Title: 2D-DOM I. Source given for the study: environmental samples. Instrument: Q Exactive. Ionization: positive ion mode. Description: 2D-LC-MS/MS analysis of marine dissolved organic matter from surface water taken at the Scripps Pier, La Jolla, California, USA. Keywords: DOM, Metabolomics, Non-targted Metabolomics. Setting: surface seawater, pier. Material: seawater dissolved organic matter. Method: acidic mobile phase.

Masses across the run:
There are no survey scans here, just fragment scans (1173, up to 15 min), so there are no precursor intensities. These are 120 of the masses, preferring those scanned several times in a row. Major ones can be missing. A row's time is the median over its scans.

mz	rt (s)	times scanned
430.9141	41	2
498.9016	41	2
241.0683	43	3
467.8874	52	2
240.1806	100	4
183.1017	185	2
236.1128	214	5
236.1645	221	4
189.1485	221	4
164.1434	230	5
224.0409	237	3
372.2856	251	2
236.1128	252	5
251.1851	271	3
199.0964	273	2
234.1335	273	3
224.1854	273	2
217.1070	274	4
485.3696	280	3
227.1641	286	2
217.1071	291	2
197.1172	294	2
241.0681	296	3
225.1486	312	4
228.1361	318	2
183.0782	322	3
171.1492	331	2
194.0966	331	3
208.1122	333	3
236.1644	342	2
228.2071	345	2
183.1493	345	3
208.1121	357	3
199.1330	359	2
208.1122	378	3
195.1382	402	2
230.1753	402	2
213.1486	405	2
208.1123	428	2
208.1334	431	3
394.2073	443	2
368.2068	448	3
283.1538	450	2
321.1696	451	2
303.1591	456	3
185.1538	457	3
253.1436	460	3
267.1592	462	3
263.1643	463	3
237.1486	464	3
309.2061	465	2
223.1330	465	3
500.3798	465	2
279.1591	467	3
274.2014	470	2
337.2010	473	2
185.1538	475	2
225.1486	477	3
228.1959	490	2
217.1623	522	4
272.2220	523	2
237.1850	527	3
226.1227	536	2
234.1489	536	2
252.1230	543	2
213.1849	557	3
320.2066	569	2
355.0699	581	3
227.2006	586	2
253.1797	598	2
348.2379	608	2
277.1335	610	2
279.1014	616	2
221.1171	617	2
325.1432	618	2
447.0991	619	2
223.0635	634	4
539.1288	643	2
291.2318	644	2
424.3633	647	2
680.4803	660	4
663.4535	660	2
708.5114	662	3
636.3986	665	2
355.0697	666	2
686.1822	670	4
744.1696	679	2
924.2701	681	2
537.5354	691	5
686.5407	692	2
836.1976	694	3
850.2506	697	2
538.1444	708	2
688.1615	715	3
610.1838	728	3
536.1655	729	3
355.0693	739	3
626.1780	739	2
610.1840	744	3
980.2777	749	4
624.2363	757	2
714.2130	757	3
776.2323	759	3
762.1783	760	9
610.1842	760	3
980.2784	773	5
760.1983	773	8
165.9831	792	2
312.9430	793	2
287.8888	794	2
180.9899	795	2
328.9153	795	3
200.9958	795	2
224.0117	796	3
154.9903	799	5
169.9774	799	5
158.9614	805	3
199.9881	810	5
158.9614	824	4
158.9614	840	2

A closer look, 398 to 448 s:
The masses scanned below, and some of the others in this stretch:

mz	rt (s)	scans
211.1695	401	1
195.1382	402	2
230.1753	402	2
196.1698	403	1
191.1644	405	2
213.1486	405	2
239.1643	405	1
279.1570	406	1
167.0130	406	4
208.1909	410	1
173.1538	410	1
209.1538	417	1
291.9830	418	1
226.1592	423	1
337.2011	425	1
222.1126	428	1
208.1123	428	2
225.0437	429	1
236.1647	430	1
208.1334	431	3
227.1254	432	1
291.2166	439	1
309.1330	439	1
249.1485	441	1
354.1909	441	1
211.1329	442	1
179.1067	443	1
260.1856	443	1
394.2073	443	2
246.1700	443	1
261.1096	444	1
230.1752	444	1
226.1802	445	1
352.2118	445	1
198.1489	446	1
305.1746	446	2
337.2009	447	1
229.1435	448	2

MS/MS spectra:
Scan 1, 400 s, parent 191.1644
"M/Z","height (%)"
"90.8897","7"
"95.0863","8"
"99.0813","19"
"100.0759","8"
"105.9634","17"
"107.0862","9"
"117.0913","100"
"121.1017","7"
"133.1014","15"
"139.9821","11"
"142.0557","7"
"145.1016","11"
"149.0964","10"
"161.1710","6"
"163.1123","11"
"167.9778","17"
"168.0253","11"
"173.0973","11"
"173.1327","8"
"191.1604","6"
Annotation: Ion formula probably C10H23O3+. Confidence 0.64.
Peak assignments:
- 95.0863 C7H11+
- 99.0813 C6H11O+
- 107.0862 C8H11+
- 117.0913 C6H13O2+ (C4H10O lost)
- 121.1017 C9H13+

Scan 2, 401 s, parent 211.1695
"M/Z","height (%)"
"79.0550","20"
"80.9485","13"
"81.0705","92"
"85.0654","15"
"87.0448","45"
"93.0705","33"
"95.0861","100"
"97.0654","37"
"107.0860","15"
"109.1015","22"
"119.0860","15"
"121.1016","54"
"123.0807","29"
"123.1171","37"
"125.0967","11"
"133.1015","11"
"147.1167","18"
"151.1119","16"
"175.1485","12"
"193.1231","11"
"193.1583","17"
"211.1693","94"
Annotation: Ion C13H23O2+, likely [M+H]+ of C13H22O2; structure open. Confidence 0.92.
Peak assignments:
- 79.0550 C6H7+
- 81.0705 C6H9+
- 85.0654 C5H9O+
- 87.0448 C4H7O2+
- 93.0705 C7H9+
- 95.0861 C7H11+
- 97.0654 C6H9O+
- 107.0860 C8H11+
- 109.1015 C8H13+
- 121.1016 C9H13+ (C4H10O2 lost)
- 123.0807 C8H11O+ (C5H12O lost)
- 123.1171 C9H15+ (C4H8O2 lost)
- 125.0967 C8H13O+ (C5H10O lost)
- 133.1015 C10H13+
- 147.1167 C11H15+
- 151.1119 C10H15O+ (C3H8O lost)
- 175.1485 C13H19+ (2 H2O lost)
- 193.1583 C13H21O+ (H2O lost)
- 211.1693 C13H23O2+ precursor

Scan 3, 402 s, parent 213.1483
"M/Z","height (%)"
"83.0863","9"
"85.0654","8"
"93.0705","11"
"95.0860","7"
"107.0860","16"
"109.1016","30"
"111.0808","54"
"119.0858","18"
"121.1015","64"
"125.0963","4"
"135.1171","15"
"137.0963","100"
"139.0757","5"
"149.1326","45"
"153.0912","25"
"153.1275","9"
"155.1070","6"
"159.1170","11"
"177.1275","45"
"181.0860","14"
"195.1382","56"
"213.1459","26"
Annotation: Ion C12H21O3+, likely [M+H]+ of C12H20O3; structure open. Confidence 0.94.
Peak assignments:
- 83.0863 C6H11+
- 85.0654 C5H9O+
- 93.0705 C7H9+
- 95.0860 C7H11+
- 107.0860 C8H11+
- 109.1016 C8H13+
- 111.0808 C7H11O+
- 119.0858 C9H11+
- 121.1015 C9H13+ (C3H8O3 lost)
- 125.0963 C8H13O+ (C4H8O2 lost)
- 135.1171 C10H15+ (C2H6O3 lost)
- 137.0963 C9H13O+ (C3H8O2 lost)
- 139.0757 C8H11O2+ (C4H10O lost)
- 149.1326 C11H17+ (CH2O2 + H2O lost)
- 153.0912 C9H13O2+ (C3H8O lost)
- 153.1275 C10H17O+ (C2H4O2 lost)
- 155.1070 C9H15O2+ (C3H6O lost)
- 159.1170 C12H15+ (3 H2O lost)
- 177.1275 C12H17O+ (2 H2O lost)
- 195.1382 C12H19O2+ (H2O lost)

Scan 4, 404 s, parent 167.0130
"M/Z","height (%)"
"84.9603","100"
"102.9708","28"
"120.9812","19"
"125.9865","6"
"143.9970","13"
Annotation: Likely inorganic or metal-containing ion. Confidence 0.80.

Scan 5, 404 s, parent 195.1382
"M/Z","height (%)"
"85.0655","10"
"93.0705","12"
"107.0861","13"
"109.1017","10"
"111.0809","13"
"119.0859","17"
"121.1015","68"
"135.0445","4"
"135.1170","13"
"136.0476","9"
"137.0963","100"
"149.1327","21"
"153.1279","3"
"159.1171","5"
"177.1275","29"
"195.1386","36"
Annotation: Comes out with scan 3, and together they fit one molecule, C12H20O3, as [M+H]+ there and [M+H-H2O]+ here. The ion is then C12H19O2+.
Peak assignments:
- 85.0655 C5H9O+
- 93.0705 C7H9+
- 107.0861 C8H11+ (C4H8O2 lost)
- 109.1017 C8H13+ (C4H6O2 lost)
- 111.0809 C7H11O+ (C5H8O lost)
- 119.0859 C9H11+ (C3H8O2 lost)
- 121.1015 C9H13+ (C3H6O2 lost)
- 135.1170 C10H15+ (C2H4O2 lost)
- 137.0963 C9H13O+ (C3H6O lost)
- 149.1327 C11H17+ (CH2O2 lost)
- 159.1171 C12H15+ (2 H2O lost)
- 177.1275 C12H17O+ (H2O lost)
- 195.1386 C12H19O2+ precursor

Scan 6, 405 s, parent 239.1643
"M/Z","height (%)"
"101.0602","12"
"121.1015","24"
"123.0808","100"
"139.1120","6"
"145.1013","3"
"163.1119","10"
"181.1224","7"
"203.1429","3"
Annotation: Composition C14H23O3+; not identified further. Confidence 0.97.
Peak assignments:
- 101.0602 C5H9O2+
- 121.1015 C9H13+
- 123.0808 C8H11O+
- 139.1120 C9H15O+
- 163.1119 C11H15O+ (C3H8O2 lost)
- 181.1224 C11H17O2+ (C3H6O lost)

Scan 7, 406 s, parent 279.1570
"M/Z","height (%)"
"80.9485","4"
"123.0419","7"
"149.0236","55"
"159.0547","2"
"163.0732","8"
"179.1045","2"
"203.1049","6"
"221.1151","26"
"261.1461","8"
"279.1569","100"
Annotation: Composition C14H24NaO4+; not identified further. A better scan would help confirm this.

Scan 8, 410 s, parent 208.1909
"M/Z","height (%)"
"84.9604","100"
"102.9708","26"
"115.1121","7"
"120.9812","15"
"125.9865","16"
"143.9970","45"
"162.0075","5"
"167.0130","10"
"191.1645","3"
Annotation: Ion formula probably C10H26NO3+. This ion alone may not settle the call. Some main peaks are unassigned, so the spectrum may be mixed.

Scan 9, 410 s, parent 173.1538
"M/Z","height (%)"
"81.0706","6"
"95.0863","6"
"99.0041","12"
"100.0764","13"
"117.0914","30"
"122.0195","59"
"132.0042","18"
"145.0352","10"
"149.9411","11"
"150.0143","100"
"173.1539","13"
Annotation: Ion C10H21O2+, likely [M+H]+ of C10H20O2; structure open. Some main peaks are unassigned, so the spectrum may be mixed.

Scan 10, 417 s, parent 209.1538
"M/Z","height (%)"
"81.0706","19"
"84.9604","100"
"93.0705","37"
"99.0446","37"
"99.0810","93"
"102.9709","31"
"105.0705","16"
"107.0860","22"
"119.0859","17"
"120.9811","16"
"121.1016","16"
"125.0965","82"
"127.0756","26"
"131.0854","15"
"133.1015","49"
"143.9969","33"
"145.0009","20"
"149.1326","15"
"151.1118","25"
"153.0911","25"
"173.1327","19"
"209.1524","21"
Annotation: Ion C13H21O2+, likely [M+H]+ of C13H20O2; structure open. Confidence 0.78.
Peak assignments:
- 81.0706 C6H9+
- 93.0705 C7H9+
- 99.0446 C5H7O2+
- 99.0810 C6H11O+
- 105.0705 C8H9+
- 107.0860 C8H11+
- 119.0859 C9H11+ (C4H10O2 lost)
- 121.1016 C9H13+ (C4H8O2 lost)
- 125.0965 C8H13O+ (C5H8O lost)
- 127.0756 C7H11O2+ (C6H10 lost)
- 131.0854 C10H11+
- 133.1015 C10H13+ (C3H8O2 lost)
- 149.1326 C11H17+ (C2H4O2 lost)
- 151.1118 C10H15O+ (C3H6O lost)
- 153.0911 C9H13O2+ (C4H8 lost)
- 173.1327 C13H17+ (2 H2O lost)
- 209.1524 C13H21O2+ precursor
Ranked candidates for C13H20O2 [M+H]+:
- 5% CC(=O)C=CC12OC1(C)CCCC2(C)C
- 5% CC(=O)C=CC1C(C)=CC(O)CC1(C)C
- 90% none of these

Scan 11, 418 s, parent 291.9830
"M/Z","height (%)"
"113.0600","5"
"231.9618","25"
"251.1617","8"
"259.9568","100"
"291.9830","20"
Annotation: Precursor loses CH4O to 259.9568, C2H4O2 to 231.9618.

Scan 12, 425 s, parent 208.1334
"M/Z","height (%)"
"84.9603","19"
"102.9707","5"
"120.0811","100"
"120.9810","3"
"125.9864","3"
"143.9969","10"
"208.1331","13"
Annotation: Ion formula probably C12H18NO2+. Confidence 0.81.
Peak assignments:
- 120.0811 C8H10N+ (C4H8O2 lost)
- 208.1331 C12H18NO2+ precursor

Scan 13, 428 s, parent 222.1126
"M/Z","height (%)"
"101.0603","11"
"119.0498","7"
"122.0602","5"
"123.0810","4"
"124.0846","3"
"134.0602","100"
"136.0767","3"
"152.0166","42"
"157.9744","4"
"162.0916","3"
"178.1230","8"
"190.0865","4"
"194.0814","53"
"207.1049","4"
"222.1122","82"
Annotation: Composition C12H16NO3+; not identified further. Confidence 1.00.
Peak assignments:
- 101.0603 C5H9O2+
- 119.0498 C8H7O+
- 122.0602 C7H8NO+
- 134.0602 C8H8NO+ (C4H8O2 lost)
- 178.1230 C11H16NO+ (CO2 lost)
- 190.0865 C11H12NO2+ (CH4O lost)
- 194.0814 C10H12NO3+ (C2H4 lost)
- 222.1122 C12H16NO3+ precursor

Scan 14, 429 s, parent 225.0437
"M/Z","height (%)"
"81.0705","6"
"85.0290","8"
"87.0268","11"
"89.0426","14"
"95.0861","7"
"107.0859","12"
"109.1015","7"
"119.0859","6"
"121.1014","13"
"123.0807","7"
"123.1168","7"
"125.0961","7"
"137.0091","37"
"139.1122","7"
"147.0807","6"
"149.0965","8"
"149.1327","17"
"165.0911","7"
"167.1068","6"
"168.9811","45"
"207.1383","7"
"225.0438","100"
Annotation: Precursor loses C4H8 to 168.9811. Fragments with one fitting formula: 85.0290 C4H5O2+, 81.0705 C6H9+.

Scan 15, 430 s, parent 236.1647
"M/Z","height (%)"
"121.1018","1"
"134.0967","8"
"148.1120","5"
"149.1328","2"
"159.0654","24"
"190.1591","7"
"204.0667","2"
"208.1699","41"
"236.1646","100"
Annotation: Ion C14H22NO2+, likely [M+H]+ of C14H21NO2; structure open. Confidence 0.89. Likely class: Pyridines and derivatives.
Peak assignments:
- 134.0967 C9H12N+
- 148.1120 C10H14N+ (C4H8O2 lost)
- 149.1328 C11H17+ (C3H5NO2 lost)
- 190.1591 C13H20N+ (CH2O2 lost)
- 208.1699 C13H22NO+ (CO lost)
- 236.1646 C14H22NO2+ precursor
Ranked candidates for C14H21NO2 [M+H]+:
- 18% 5-octylpyridine-2-carboxylic acid, CCCCCCCCc1ccc(C(=O)O)nc1
- 82% none of these

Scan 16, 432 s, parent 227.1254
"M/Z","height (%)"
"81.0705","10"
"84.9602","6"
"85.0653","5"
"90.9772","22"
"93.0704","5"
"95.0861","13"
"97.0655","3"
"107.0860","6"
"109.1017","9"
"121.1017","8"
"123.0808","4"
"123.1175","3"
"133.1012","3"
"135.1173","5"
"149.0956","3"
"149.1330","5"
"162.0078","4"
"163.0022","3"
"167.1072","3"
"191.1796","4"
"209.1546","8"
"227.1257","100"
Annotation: Ion C10H20NaO4+, likely [M+Na]+ of C10H20O4; structure open. Confidence 0.81.
Peak assignments:
- 81.0705 C6H9+
- 85.0653 C5H9O+
- 93.0704 C7H9+
- 95.0861 C7H11+
- 97.0655 C6H9O+
- 107.0860 C8H11+
- 109.1017 C8H13+
- 121.1017 C9H13+
- 123.0808 C8H11O+
- 123.1175 C9H15+
- 133.1012 C10H13+
- 135.1173 C10H15+
- 149.0956 C10H13O+
- 167.1072 C10H15O2+
- 227.1257 C10H20NaO4+ precursor

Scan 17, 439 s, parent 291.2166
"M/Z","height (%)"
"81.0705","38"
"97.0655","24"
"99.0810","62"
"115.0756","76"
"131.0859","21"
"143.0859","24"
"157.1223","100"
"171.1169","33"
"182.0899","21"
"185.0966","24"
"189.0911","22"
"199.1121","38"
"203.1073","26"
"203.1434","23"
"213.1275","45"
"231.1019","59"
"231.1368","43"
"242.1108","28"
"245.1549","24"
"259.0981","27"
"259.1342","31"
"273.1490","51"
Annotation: Composition C15H31O5+; not identified further. A better scan would help confirm this.

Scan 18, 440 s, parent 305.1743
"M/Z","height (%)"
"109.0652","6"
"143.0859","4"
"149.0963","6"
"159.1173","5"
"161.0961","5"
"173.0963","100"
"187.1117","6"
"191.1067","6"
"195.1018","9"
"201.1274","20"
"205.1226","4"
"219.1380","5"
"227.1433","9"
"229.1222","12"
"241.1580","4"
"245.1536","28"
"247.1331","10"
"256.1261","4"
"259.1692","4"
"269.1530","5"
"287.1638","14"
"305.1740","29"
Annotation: Composition C18H25O4+; not identified further. Confidence 1.00.
Peak assignments:
- 109.0652 C7H9O+
- 149.0963 C10H13O+
- 159.1173 C12H15+
- 161.0961 C11H13O+
- 173.0963 C12H13O+
- 187.1117 C13H15O+
- 191.1067 C12H15O2+
- 195.1018 C11H15O3+
- 201.1274 C14H17O+
- 205.1226 C13H17O2+
- 219.1380 C14H19O2+ (C4H6O2 lost)
- 227.1433 C16H19O+ (C2H6O3 lost)
- 229.1222 C15H17O2+ (C3H8O2 lost)
- 245.1536 C16H21O2+ (C2H4O2 lost)
- 247.1331 C15H19O3+ (C3H6O lost)
- 259.1692 C17H23O2+ (CH2O2 lost)
- 287.1638 C18H23O3+ (H2O lost)
- 305.1740 C18H25O4+ precursor

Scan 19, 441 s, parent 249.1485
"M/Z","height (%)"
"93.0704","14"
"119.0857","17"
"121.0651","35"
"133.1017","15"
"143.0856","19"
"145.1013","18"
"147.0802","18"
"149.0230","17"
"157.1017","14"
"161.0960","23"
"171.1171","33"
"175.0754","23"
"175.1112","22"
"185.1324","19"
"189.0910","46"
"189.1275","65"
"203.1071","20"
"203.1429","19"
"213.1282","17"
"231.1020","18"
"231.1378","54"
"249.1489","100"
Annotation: Composition C15H21O3+; not identified further. Confidence 1.00.
Peak assignments:
- 93.0704 C7H9+
- 119.0857 C9H11+
- 121.0651 C8H9O+
- 133.1017 C10H13+
- 143.0856 C11H11+
- 145.1013 C11H13+
- 147.0802 C10H11O+
- 149.0230 C8H5O3+
- 157.1017 C12H13+ (C3H8O3 lost)
- 161.0960 C11H13O+ (C4H8O2 lost)
- 171.1171 C13H15+ (C2H6O3 lost)
- 175.0754 C11H11O2+ (C4H10O lost)
- 175.1112 C12H15O+ (C3H6O2 lost)
- 185.1324 C14H17+ (CH2O2 + H2O lost)
- 189.0910 C12H13O2+ (C3H8O lost)
- 189.1275 C13H17O+ (C2H4O2 lost)
- 203.1071 C13H15O2+ (C2H6O lost)
- 203.1429 C14H19O+ (CH2O2 lost)
- 213.1282 C15H17O+ (2 H2O lost)
- 231.1378 C15H19O2+ (H2O lost)
- 249.1489 C15H21O3+ precursor

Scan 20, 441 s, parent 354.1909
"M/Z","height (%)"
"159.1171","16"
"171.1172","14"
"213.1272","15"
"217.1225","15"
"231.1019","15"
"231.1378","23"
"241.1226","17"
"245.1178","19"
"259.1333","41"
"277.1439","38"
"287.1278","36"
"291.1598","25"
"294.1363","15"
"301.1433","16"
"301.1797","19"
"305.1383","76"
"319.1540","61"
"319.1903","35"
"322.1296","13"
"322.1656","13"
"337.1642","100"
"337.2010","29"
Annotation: Ion C18H28NO6+, likely [M+NH4]+ of C18H24O6; structure open. A better scan would help confirm this. Confidence 0.79.
Peak assignments:
- 159.1171 C12H15+
- 171.1172 C13H15+
- 213.1272 C15H17O+
- 217.1225 C14H17O2+
- 231.1378 C15H19O2+
- 241.1226 C16H17O2+
- 245.1178 C15H17O3+
- 259.1333 C16H19O3+
- 277.1439 C16H21O4+ (C2H7NO2 lost)
- 287.1278 C17H19O4+
- 291.1598 C17H23O4+ (CH5NO2 lost)
- 301.1433 C18H21O4+ (2 H2O + NH3 lost)
- 305.1383 C17H21O5+
- 319.1540 C18H23O5+ (H2O + NH3 lost)
- 322.1656 C17H24NO5+ (CH4O lost)
- 337.1642 C18H25O6+ (NH3 lost)

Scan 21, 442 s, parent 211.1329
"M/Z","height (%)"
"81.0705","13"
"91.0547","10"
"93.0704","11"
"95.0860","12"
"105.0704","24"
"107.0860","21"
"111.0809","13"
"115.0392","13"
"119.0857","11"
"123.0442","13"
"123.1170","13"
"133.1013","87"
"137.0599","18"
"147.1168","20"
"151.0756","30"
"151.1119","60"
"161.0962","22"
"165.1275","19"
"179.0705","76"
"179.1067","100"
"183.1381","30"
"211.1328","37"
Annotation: Composition C12H19O3+; not identified further. Confidence 1.00.
Peak assignments:
- 81.0705 C6H9+
- 91.0547 C7H7+
- 93.0704 C7H9+
- 95.0860 C7H11+
- 105.0704 C8H9+
- 107.0860 C8H11+
- 111.0809 C7H11O+
- 115.0392 C5H7O3+ (C7H12 lost)
- 119.0857 C9H11+ (C3H8O3 lost)
- 123.0442 C7H7O2+ (C5H12O lost)
- 123.1170 C9H15+ (C3H4O3 lost)
- 133.1013 C10H13+ (C2H6O3 lost)
- 137.0599 C8H9O2+ (C4H10O lost)
- 147.1168 C11H15+ (CH2O2 + H2O lost)
- 151.0756 C9H11O2+ (C3H8O lost)
- 151.1119 C10H15O+ (C2H4O2 lost)
- 161.0962 C11H13O+
- 165.1275 C11H17O+ (CH2O2 lost)
- 179.1067 C11H15O2+ (CH4O lost)
- 183.1381 C11H19O2+ (CO lost)
- 211.1328 C12H19O3+ precursor

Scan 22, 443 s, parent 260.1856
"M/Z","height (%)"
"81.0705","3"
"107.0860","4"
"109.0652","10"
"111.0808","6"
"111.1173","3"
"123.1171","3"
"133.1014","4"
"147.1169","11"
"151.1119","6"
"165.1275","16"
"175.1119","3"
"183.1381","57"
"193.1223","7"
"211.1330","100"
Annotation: Composition C13H26NO4+; not identified further. Confidence 1.00.
Peak assignments:
- 109.0652 C7H9O+
- 111.0808 C7H11O+
- 147.1169 C11H15+
- 151.1119 C10H15O+
- 165.1275 C11H17O+
- 183.1381 C11H19O2+ (C2H7NO2 lost)
- 193.1223 C12H17O2+
- 211.1330 C12H19O3+

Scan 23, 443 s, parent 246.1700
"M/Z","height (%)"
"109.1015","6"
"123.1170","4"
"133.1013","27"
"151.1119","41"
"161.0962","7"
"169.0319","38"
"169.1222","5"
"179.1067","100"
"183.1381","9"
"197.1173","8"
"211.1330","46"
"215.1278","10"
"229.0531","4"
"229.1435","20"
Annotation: Composition C12H24NO4+; not identified further. Confidence 1.00.
Peak assignments:
- 109.1015 C8H13+
- 133.1013 C10H13+
- 151.1119 C10H15O+
- 161.0962 C11H13O+
- 169.1222 C10H17O2+ (C2H7NO2 lost)
- 179.1067 C11H15O2+
- 183.1381 C11H19O2+ (CH5NO2 lost)
- 197.1173 C11H17O3+
- 211.1330 C12H19O3+ (H2O + NH3 lost)
- 215.1278 C11H19O4+ (CH5N lost)
- 229.1435 C12H21O4+ (NH3 lost)

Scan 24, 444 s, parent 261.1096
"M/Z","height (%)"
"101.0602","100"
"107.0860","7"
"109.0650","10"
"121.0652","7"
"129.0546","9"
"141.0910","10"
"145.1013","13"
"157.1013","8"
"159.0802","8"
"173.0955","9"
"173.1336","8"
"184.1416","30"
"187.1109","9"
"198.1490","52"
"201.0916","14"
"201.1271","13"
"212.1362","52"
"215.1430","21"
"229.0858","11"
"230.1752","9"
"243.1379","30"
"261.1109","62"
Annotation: Ion C13H18NaO4+, likely [M+Na]+ of C13H18O4; structure open.

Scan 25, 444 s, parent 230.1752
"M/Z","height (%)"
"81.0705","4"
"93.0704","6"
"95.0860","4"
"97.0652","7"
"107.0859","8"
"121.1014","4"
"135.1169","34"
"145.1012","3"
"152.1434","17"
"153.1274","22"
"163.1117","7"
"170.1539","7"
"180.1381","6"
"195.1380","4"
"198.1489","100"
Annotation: Ion C12H24NO3+, likely [M+H]+ of C12H23NO3; structure open. Confidence 1.00. Likely class: Fatty Acyls.
Peak assignments:
- 81.0705 C6H9+
- 93.0704 C7H9+
- 97.0652 C6H9O+
- 107.0859 C8H11+
- 135.1169 C10H15+
- 152.1434 C10H18N+ (C2H6O3 lost)
- 153.1274 C10H17O+ (C2H7NO2 lost)
- 163.1117 C11H15O+
- 170.1539 C10H20NO+ (C2H4O2 lost)
- 180.1381 C11H18NO+
- 198.1489 C11H20NO2+ (CH4O lost)

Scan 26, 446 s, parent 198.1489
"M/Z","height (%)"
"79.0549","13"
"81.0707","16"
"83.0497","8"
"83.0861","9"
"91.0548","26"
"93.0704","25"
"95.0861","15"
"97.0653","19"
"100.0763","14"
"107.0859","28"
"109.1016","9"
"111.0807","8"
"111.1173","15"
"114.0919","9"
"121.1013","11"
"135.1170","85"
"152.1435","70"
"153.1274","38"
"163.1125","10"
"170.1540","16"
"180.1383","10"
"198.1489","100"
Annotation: Composition C11H20NO2+; not identified further. Confidence 1.00.
Peak assignments:
- 79.0549 C6H7+
- 81.0707 C6H9+
- 83.0497 C5H7O+
- 83.0861 C6H11+
- 91.0548 C7H7+
- 93.0704 C7H9+
- 95.0861 C7H11+
- 97.0653 C6H9O+
- 100.0763 C5H10NO+ (C6H10O lost)
- 107.0859 C8H11+ (C3H9NO2 lost)
- 109.1016 C8H13+ (C3H7NO2 lost)
- 111.0807 C7H11O+ (C4H9NO lost)
- 111.1173 C8H15+ (C3H5NO2 lost)
- 114.0919 C6H12NO+ (C5H8O lost)
- 121.1013 C9H13+ (C2H7NO2 lost)
- 135.1170 C10H15+ (CH5NO2 lost)
- 152.1435 C10H18N+ (CH2O2 lost)
- 153.1274 C10H17O+ (CH3NO lost)
- 163.1125 C11H15O+ (H2O + NH3 lost)
- 170.1540 C10H20NO+ (CO lost)
- 180.1383 C11H18NO+ (H2O lost)
- 198.1489 C11H20NO2+ precursor

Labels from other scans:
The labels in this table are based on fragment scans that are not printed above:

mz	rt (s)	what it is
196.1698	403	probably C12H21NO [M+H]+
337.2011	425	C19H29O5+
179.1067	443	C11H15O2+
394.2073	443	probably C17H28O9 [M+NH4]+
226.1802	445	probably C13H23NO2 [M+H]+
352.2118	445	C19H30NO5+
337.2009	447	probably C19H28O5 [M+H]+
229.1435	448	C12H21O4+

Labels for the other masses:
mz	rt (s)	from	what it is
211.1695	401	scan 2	probably C13H22O2 [M+H]+
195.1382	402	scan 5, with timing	probably [M+H-H2O]+ of the molecule that gives 213.1486 (C12H20O3)
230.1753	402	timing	probably [M+NH4]+ of the molecule that gives 213.1486 (C12H20O3)
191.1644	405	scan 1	tentatively C10H23O3+
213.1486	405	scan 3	probably C12H20O3 [M+H]+
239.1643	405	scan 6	C14H23O3+
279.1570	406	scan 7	probably C14H24NaO4+
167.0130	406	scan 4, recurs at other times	probably an inorganic or metal-containing ion (perhaps background, or a peak's tail)
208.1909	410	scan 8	tentatively C10H26NO3+ (the spectrum may be mixed)
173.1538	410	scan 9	probably C10H20O2 [M+H]+ (the spectrum may be mixed)
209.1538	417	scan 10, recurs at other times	probably C13H20O2 [M+H]+ (perhaps background, or a peak's tail)
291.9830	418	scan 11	not assigned
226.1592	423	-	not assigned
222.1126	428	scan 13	C12H16NO3+
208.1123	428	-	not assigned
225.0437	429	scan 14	not assigned
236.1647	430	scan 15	probably C14H21NO2 [M+H]+
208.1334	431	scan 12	tentatively C12H18NO2+
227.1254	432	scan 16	probably C10H20O4 [M+Na]+
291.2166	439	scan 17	probably C15H31O5+
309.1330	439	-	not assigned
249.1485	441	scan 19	C15H21O3+
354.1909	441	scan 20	probably C18H24O6 [M+NH4]+
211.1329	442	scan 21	C12H19O3+
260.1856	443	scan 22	C13H26NO4+
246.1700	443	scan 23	C12H24NO4+
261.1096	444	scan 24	probably C13H18O4 [M+Na]+
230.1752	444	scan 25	probably C12H23NO3 [M+H]+
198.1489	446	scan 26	C11H20NO2+
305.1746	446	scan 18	C18H25O4+

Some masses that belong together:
- At 405 s, 3 masses probably come from one molecule, C12H20O3: 213.1486 [M+H]+, 230.1753 [M+NH4]+ and 195.1382 [M+H-H2O]+.